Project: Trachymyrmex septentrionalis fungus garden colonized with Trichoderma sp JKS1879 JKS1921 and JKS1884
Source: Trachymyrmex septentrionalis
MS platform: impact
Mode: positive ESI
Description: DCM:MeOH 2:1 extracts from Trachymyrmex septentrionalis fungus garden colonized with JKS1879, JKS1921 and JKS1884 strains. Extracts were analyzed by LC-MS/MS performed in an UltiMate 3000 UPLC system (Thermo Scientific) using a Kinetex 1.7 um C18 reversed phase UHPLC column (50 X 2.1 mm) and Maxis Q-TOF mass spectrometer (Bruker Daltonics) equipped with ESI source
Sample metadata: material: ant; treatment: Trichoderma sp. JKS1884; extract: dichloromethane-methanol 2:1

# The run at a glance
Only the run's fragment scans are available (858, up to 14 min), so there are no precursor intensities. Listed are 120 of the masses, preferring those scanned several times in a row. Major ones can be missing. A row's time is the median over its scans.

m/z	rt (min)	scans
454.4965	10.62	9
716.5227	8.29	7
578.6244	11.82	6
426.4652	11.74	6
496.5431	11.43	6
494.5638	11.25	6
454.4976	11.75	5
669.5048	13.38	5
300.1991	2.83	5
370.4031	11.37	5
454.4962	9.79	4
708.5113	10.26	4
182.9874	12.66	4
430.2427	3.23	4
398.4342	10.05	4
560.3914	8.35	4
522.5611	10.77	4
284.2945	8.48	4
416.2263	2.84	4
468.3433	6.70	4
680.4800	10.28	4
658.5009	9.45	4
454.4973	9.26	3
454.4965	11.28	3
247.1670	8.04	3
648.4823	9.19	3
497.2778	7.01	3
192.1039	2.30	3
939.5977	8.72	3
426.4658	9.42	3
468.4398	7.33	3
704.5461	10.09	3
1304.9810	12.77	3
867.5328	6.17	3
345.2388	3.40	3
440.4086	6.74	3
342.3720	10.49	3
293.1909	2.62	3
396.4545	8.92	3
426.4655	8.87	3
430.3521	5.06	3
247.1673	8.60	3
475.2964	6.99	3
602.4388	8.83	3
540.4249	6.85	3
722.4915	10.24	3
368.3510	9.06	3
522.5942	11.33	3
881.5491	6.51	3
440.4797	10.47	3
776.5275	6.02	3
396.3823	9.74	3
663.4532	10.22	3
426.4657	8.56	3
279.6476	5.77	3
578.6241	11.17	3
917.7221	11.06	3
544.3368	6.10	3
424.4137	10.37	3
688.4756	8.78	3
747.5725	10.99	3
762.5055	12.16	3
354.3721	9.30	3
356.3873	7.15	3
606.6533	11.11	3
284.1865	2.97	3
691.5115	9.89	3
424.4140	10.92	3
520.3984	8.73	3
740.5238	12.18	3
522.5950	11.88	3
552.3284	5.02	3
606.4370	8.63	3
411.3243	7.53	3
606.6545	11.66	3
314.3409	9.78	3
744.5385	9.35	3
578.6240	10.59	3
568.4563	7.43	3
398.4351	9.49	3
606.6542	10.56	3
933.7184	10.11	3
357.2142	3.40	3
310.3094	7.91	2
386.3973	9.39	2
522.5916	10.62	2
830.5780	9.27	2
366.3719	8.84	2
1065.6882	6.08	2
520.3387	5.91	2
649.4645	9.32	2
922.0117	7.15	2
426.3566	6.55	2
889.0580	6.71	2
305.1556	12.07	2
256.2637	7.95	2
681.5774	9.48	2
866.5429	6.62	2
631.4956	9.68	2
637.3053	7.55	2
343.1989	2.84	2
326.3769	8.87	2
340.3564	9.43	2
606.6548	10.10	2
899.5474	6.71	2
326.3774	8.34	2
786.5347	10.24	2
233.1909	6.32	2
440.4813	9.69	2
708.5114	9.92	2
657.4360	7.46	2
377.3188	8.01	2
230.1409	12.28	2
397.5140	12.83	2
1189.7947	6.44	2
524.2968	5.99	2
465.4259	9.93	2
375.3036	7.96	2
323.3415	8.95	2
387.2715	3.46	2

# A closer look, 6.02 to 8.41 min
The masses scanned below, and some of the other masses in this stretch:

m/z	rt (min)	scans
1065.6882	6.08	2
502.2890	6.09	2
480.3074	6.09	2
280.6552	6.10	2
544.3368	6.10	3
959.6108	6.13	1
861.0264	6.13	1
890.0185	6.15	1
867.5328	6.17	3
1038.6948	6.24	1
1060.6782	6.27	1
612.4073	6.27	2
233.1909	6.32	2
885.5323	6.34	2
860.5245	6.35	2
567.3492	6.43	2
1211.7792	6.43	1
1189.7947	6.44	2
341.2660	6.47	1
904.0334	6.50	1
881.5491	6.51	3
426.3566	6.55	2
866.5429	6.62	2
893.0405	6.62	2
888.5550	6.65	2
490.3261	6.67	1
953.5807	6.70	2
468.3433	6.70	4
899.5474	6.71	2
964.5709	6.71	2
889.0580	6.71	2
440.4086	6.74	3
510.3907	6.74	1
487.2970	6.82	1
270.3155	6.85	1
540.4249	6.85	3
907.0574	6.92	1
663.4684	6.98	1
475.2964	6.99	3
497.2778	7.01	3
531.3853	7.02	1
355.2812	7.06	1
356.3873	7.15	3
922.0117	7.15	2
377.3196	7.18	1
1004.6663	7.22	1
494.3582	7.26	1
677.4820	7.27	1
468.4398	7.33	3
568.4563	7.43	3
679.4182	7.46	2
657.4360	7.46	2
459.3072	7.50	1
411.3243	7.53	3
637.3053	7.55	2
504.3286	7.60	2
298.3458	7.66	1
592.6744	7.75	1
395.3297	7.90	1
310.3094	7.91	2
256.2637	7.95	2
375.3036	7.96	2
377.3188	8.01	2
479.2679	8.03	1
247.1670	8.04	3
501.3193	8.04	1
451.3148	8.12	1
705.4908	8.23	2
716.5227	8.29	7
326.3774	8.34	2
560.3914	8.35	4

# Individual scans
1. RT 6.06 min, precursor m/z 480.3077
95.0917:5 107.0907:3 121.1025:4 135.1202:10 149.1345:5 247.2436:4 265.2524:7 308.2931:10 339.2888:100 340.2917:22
[M+H]+ of LPE 18:1, C23H46NO7P (rule-based lipid annotation).
Assigned peaks:
  339.2888 C21H39O3+ (loss of C2H8NO4P)
  265.2524 C18H33O+
  247.2436 C18H31+
  149.1345 C11H17+

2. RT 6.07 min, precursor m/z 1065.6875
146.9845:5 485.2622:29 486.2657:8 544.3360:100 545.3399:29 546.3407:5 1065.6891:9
Composition C52H104N2NaO14P2+; not identified further. Much of the strong signal is not assigned to this ion.

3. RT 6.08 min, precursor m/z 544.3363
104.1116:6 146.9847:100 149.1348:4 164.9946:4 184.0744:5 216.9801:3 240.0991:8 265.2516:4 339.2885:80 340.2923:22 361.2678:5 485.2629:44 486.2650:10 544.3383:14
Ion C26H52NNaO7P+, likely [M+Na]+ of C26H52NO7P; structure open. Class: Glycerophospholipids.
Assigned peaks:
  544.3383 C26H52NNaO7P+ precursor
  485.2629 C23H43NaO7P+ (loss of C3H9N)
  339.2885 C19H40NaO3+
  265.2516 C16H34NaO+
  146.9847 C4H4O4P+

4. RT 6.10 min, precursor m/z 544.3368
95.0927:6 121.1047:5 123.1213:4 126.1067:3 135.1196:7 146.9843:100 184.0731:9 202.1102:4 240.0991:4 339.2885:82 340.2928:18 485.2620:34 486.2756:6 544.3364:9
Ion C26H52NNaO7P+, likely [M+Na]+ of C26H52NO7P; structure open. Class: Glycerophospholipids.
Assigned peaks:
  544.3364 C26H52NNaO7P+ precursor
  339.2885 C19H40NaO3+
  146.9843 C4H4O4P+

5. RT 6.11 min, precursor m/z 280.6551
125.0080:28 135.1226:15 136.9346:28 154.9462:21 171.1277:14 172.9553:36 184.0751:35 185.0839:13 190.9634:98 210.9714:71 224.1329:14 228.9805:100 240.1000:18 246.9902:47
Likely inorganic or metal-containing ion.

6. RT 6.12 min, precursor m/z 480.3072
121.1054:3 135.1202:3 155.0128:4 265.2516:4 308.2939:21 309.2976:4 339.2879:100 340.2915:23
Level 3: LPE 18:1 | C23H46NO7P | [M+H]+.

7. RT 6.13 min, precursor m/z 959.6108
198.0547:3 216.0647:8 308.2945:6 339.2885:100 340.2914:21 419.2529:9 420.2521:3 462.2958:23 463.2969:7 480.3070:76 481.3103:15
Elutes with scan 1, and together they fit one molecule, C23H46NO7P, as [M+H]+ there and [2M+H]+ here. So this ion is probably C46H93N2O14P2+.

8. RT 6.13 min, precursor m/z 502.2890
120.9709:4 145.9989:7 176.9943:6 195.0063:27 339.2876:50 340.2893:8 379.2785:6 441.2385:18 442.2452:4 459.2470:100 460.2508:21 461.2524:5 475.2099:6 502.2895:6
Elutes with scan 1, and together they fit one molecule, C23H46NO7P, as [M+H]+ there and [M+Na]+ here. So this ion is probably C23H46NNaO7P+.

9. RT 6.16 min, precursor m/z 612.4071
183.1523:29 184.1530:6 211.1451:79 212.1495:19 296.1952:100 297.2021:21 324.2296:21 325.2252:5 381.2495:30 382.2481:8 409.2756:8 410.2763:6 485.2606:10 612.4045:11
Composition C29H54N7O7+; not identified further.
Assigned peaks:
  612.4045 C29H54N7O7+ precursor
  485.2606 C20H35N7O7+•
  382.2481 C18H32N5O4+
  324.2296 C17H30N3O3+
  296.1952 C10H26N5O5+
  211.1451 C11H19N2O2+

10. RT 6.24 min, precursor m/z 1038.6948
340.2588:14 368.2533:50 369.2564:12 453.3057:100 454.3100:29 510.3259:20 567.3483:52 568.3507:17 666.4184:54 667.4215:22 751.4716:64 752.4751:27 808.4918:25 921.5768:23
Ion C50H92N11O12+, likely [M+H]+ of C50H91N11O12; structure open. Class: Polypeptides.
Chance of each structure for C50H91N11O12 [M+H]+:
  CCCCCCCC(=O)NC(C)(C)C(=O)NCC(=O)NC(C(=O)NC(C)(C)C(=O)NCC(=O)NCC(=O)NC(C(=O)NC(C)(C)C(=O)NCC(=O)NC(C(=O)NC(CO)CC(C)C)C(C)CC)C(C)C)C(C)C 0.48
  other 0.52

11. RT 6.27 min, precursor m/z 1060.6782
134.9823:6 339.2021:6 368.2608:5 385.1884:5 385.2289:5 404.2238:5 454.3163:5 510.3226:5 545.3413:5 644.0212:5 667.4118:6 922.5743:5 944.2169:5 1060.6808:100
Appears at about the same time as scan 10, and together they fit one molecule, C50H91N11O12, as [M+H]+ there and [M+Na]+ here. The ion is then C50H91N11NaO12+.

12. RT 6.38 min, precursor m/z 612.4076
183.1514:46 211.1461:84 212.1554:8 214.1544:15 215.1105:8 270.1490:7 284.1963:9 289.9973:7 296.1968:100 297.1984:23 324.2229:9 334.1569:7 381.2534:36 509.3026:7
Composition C29H54N7O7+; not identified further.
Assigned peaks:
  509.3026 C25H41N4O7+ (loss of C4H13N3)
  381.2534 C19H33N4O4+
  334.1569 C20H20N3O2+
  211.1461 C11H19N2O2+
  183.1514 C10H19N2O+

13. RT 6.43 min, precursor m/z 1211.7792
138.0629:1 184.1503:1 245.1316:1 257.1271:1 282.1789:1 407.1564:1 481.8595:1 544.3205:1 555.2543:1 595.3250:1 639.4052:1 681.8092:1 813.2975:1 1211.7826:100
[M+Na]+ of C59H104N12O13; a weak lead is Trichorozin-IV, CCC(C)C(NC(=O)C(CCC(N)=O)NC(=O)C(C)(C)NC(C)=O)C(=O)NC(CC(C)C)C(=O)NC(C)(C)C(=O)N1CCCC1C(=O)NC(C(=O)NC(CC(C)C)C(=O)NC(C)(C)C(=O)N1CCCC1C(=O)NC(CO)CC(C)C)C(C)CC or something close to it. This ion alone may not settle the call.

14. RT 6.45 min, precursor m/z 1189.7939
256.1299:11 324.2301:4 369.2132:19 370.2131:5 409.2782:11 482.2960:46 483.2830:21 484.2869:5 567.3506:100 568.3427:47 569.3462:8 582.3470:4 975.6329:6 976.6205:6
Elutes with scan 13, and together they fit one molecule, C59H104N12O13, as [M+Na]+ there and [M+H]+ here. That would make the ion C59H105N12O13+.

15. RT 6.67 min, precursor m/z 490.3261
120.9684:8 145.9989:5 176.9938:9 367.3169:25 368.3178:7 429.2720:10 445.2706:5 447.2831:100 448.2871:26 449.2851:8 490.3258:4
Composition C23H50NNaO6P+; not identified further. A better scan would help confirm this.

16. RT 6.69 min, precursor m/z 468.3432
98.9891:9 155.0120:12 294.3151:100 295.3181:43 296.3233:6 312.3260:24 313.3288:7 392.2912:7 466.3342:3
Tentatively the lipid LPE O-18:0 (C23H50NO6P, [M+H]+). A better scan would help confirm this.
Assigned peaks:
  312.3260 C20H42NO+ (loss of C3H9O5P)
  294.3151 C20H40N+
  155.0120 C3H8O5P+

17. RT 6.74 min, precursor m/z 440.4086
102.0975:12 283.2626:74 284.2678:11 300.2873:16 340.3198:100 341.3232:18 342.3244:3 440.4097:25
Composition C27H54NO3+; not identified further. A better scan would help confirm this.

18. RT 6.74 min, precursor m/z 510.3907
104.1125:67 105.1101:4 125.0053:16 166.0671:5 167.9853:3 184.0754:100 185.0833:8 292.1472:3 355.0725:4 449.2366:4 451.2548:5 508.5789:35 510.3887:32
Ion C26H57NO6P+, likely [M+H]+ of C26H56NO6P; structure open.

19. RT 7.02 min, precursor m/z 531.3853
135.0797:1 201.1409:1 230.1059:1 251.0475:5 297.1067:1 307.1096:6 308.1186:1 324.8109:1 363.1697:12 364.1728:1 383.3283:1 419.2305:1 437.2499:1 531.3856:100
Composition C27H56NaO8+; not identified further. This ion alone may not settle the call.

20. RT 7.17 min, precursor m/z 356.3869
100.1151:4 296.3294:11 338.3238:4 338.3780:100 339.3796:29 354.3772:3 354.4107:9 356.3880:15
Ion C23H50NO+, likely [M+H]+ of C23H49NO; structure open.
Assigned peaks:
  356.3880 C23H50NO+ precursor
  338.3780 C23H48N+ (loss of H2O)

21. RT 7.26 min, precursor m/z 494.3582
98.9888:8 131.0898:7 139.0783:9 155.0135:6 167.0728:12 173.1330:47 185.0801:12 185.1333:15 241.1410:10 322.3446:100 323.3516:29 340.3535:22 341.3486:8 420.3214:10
Best ion formula, uncertain: C25H53NO6P+.

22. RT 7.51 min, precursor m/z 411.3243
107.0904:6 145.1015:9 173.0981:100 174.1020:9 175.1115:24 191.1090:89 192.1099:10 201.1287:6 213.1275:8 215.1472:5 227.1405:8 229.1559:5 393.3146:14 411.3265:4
Composition C28H43O2+; not identified further. Class: Steroids and steroid derivatives.
Assigned peaks:
  411.3265 C28H43O2+ precursor
  393.3146 C28H41O+ (loss of H2O)
  213.1275 C15H17O+ (loss of C13H26O)
  201.1287 C14H17O+
  191.1090 C12H15O2+
  175.1115 C12H15O+
  173.0981 C12H13O+
  145.1015 C11H13+

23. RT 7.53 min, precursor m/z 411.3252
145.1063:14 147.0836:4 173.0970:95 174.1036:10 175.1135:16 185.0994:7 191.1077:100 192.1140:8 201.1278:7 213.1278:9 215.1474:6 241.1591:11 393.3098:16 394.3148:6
Composition C28H43O2+; not identified further.
Assigned peaks:
  241.1591 C17H21O+ (loss of C11H22O)
  213.1278 C15H17O+ (loss of C13H26O)
  201.1278 C14H17O+
  191.1077 C12H15O2+
  175.1135 C12H15O+
  173.0970 C12H13O+

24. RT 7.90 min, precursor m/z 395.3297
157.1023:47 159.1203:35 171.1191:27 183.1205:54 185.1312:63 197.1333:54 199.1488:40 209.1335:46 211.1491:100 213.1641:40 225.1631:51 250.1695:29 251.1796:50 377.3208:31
Composition C28H43O+; not identified further. Class: Steroids and steroid derivatives.
Assigned peaks:
  377.3208 C28H41+ (loss of H2O)
  251.1796 C19H23+ (loss of C9H20O)
  213.1641 C16H21+ (loss of C12H22O)
  211.1491 C16H19+ (loss of C12H24O)
  209.1335 C16H17+ (loss of C12H26O)
  199.1488 C15H19+ (loss of C13H24O)
  197.1333 C15H17+ (loss of C13H26O)
  171.1191 C13H15+
  157.1023 C12H13+
Chance of each structure:
  Cerevisterol, CC(C)C(C)C=CC(C)C1CCC2C3=CC(O)C4(O)CC(O)CCC4(C)C3CCC21C as [M+H-2H2O]+ 0.21
  ergosta-5,7,22,24(28)-tetraen-3beta-ol, C=C(C=CC(C)C1CCC2C3=CC=C4CC(O)CCC4(C)C3CCC21C)C(C)C as [M+H]+ 0.14
  2beta,3beta,12alpha-trihydroxyergosta-7,22-diene, CC(C)C(C)C=CC(C)C1CCC2C3=CCC4CC(O)C(O)CC4(C)C3CC(O)C21C as [M+H-2H2O]+ 0.06
  other 0.59

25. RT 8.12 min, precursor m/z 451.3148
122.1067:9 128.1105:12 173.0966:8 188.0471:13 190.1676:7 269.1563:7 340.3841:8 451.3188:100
Composition C28H44NaO3+; not identified further. This ion alone may not settle the call.

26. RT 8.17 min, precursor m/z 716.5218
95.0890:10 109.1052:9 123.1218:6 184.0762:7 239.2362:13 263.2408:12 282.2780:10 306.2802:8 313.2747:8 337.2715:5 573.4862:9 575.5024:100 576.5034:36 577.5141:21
Composition C39H75NO8P+; not identified further. Class: Glycerophospholipids.
Assigned peaks:
  313.2747 C19H37O3+
  306.2802 C20H36NO+
  184.0762 C12H10NO+

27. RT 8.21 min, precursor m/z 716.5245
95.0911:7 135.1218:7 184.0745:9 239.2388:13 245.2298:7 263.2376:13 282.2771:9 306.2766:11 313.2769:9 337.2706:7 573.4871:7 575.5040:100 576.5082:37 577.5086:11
Composition C39H75NO8P+; not identified further. Class: Glycerophospholipids.
Assigned peaks:
  575.5040 C37H67O4+ (loss of C2H8NO4P)
  313.2769 C19H37O3+
  263.2376 C18H31O+
  239.2388 C16H31O+
  184.0745 C5H15NO4P+

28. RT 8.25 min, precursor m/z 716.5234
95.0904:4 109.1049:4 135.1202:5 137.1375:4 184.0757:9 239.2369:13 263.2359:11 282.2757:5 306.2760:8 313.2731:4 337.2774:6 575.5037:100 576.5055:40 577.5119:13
Composition C39H75NO8P+; not identified further. Class: Glycerophospholipids.
Assigned peaks:
  575.5037 C37H67O4+ (loss of C2H8NO4P)
  337.2774 C21H37O3+
  313.2731 C19H37O3+
  239.2369 C16H31O+

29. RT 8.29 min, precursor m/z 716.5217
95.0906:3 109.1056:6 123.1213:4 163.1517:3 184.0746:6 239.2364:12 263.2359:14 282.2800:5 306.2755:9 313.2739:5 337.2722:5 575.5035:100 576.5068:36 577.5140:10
Composition C39H75NO8P+; not identified further. Class: Glycerophospholipids.
Assigned peaks:
  575.5035 C37H67O4+ (loss of C2H8NO4P)
  313.2739 C19H37O3+
  282.2800 C18H36NO+
  239.2364 C16H31O+
  184.0746 C5H15NO4P+

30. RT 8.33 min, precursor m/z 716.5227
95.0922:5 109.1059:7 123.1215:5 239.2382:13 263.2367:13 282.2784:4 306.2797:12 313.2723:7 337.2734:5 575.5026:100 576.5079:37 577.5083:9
PE 34:2, C39H74NO8P, [M+H]+; phosphatidylethanolamine by its class-specific fragments.
Assigned peaks:
  575.5026 C37H67O4+ (loss of C2H8NO4P)
  337.2734 C21H37O3+
  306.2797 C20H36NO+
  263.2367 C18H31O+
  239.2382 C16H31O+

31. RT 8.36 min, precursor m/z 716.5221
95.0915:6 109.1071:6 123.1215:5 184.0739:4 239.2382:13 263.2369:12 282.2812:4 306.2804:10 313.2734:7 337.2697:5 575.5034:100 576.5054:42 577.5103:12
Level 3: PE 34:2 | C39H74NO8P | [M+H]+.
Assigned peaks:
  575.5034 C37H67O4+ (loss of C2H8NO4P)
  313.2734 C19H37O3+
  306.2804 C20H36NO+
  263.2369 C18H31O+
  239.2382 C16H31O+

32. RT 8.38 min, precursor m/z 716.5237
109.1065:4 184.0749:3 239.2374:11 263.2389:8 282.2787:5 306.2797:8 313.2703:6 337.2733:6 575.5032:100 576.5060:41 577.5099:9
phosphatidylethanolamine; PE 34:2; C39H74NO8P; [M+H]+. Only the total of carbons and double bonds is known.
Assigned peaks:
  575.5032 C37H67O4+ (loss of C2H8NO4P)
  337.2733 C21H37O3+
  306.2797 C20H36NO+
  282.2787 C18H36NO+
  263.2389 C18H31O+
  239.2374 C16H31O+

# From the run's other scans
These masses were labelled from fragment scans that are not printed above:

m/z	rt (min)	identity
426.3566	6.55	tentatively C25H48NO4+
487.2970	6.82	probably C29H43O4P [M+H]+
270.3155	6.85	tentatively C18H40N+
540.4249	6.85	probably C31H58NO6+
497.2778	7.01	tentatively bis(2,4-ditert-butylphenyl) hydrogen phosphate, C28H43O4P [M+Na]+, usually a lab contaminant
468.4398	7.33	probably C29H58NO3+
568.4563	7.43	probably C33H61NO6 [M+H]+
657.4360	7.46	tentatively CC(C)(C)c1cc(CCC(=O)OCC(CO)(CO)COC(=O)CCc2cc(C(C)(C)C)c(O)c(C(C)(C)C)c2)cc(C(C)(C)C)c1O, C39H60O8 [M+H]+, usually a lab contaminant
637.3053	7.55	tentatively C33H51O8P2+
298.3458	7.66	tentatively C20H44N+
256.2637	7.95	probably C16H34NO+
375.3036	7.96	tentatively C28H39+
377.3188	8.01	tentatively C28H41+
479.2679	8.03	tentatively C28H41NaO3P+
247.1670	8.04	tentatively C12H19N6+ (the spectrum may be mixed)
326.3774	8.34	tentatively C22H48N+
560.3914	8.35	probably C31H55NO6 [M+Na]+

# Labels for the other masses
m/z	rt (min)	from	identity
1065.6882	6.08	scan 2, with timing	probably [2M+Na]+ of the molecule that gives 544.3368 (C26H52NO7P)
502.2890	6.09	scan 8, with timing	probably [M+Na]+ of the molecule that gives 480.3074 (LPE 18:1)
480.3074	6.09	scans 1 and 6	LPE 18:1, C23H46NO7P [M+H]+
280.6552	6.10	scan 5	probably an inorganic or metal-containing ion
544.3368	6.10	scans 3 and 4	probably C26H52NO7P [M+Na]+
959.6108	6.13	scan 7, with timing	probably [2M+H]+ of the molecule that gives 480.3074 (LPE 18:1)
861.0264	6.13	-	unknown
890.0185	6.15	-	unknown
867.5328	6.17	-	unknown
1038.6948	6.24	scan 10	probably C50H91N11O12 [M+H]+
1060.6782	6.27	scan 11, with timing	probably [M+Na]+ of the molecule that gives 1038.6948 (C50H91N11O12)
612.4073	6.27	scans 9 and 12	C29H54N7O7+
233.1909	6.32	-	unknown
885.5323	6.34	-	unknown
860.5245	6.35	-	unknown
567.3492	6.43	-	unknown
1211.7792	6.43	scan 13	tentatively Trichorozin-IV or an isomer, C59H104N12O13 [M+Na]+
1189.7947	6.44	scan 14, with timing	probably [M+H]+ of the molecule that gives 1211.7792 (tentatively Trichorozin-IV or an isomer)
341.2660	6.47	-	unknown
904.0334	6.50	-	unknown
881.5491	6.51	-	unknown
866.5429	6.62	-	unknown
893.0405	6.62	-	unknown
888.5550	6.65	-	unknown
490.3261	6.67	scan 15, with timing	probably [M+Na]+ of the molecule that gives 468.3433 (tentatively LPE O-18:0)
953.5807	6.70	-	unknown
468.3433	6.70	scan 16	tentatively LPE O-18:0, C23H50NO6P [M+H]+
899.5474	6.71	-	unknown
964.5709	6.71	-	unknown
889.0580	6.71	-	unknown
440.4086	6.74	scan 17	probably C27H54NO3+
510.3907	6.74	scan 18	probably C26H56NO6P [M+H]+
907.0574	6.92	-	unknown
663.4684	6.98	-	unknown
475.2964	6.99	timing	probably [M+H]+ of the molecule that gives 497.2778 (C28H43O4P), usually a lab contaminant
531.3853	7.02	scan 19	probably C27H56NaO8+
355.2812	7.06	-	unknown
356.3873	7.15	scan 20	probably C23H49NO [M+H]+
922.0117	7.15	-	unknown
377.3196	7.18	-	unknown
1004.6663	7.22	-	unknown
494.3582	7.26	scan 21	tentatively C25H53NO6P+
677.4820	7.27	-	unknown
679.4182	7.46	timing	probably [M+Na]+ of the molecule that gives 657.4360 (C39H60O8), usually a lab contaminant
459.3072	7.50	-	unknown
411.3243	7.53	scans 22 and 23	C28H43O2+
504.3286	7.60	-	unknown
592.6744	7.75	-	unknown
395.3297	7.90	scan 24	C28H43O+
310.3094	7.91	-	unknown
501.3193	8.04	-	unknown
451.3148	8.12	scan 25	probably C28H44NaO3+
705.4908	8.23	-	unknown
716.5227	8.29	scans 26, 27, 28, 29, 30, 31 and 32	PE 34:2, C39H74NO8P [M+H]+

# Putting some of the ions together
- At 6.09 min, 3 masses probably come from one molecule, LPE 18:1 (C23H46NO7P): 480.3074 [M+H]+, 502.2890 [M+Na]+ and 959.6108 [2M+H]+.
- At 6.10 min, 2 masses probably come from one molecule, C26H52NO7P: 544.3368 [M+Na]+ and 1065.6882 [2M+Na]+.
- At 6.24 min, 2 masses probably come from one molecule, C50H91N11O12: 1038.6948 [M+H]+ and 1060.6782 [M+Na]+.
- At 6.43 min, 2 masses probably come from one molecule, tentatively Trichorozin-IV or an isomer (C59H104N12O13): 1211.7792 [M+Na]+ and 1189.7947 [M+H]+.
- At 6.70 min, 2 masses probably come from one molecule, tentatively LPE O-18:0 (C23H50NO6P): 468.3433 [M+H]+ and 490.3261 [M+Na]+.
- At 7.01 min, 2 masses probably come from one molecule, tentatively bis(2,4-ditert-butylphenyl) hydrogen phosphate (C28H43O4P), usually a lab contaminant: 497.2778 [M+Na]+ and 475.2964 [M+H]+.
- At 7.46 min, 2 masses probably come from one molecule, tentatively CC(C)(C)c1cc(CCC(=O)OCC(CO)(CO)COC(=O)CCc2cc(C(C)(C)C)c(O)c(C(C)(C)C)c2)cc(C(C)(C)C)c1O (C39H60O8), usually a lab contaminant: 657.4360 [M+H]+ and 679.4182 [M+Na]+.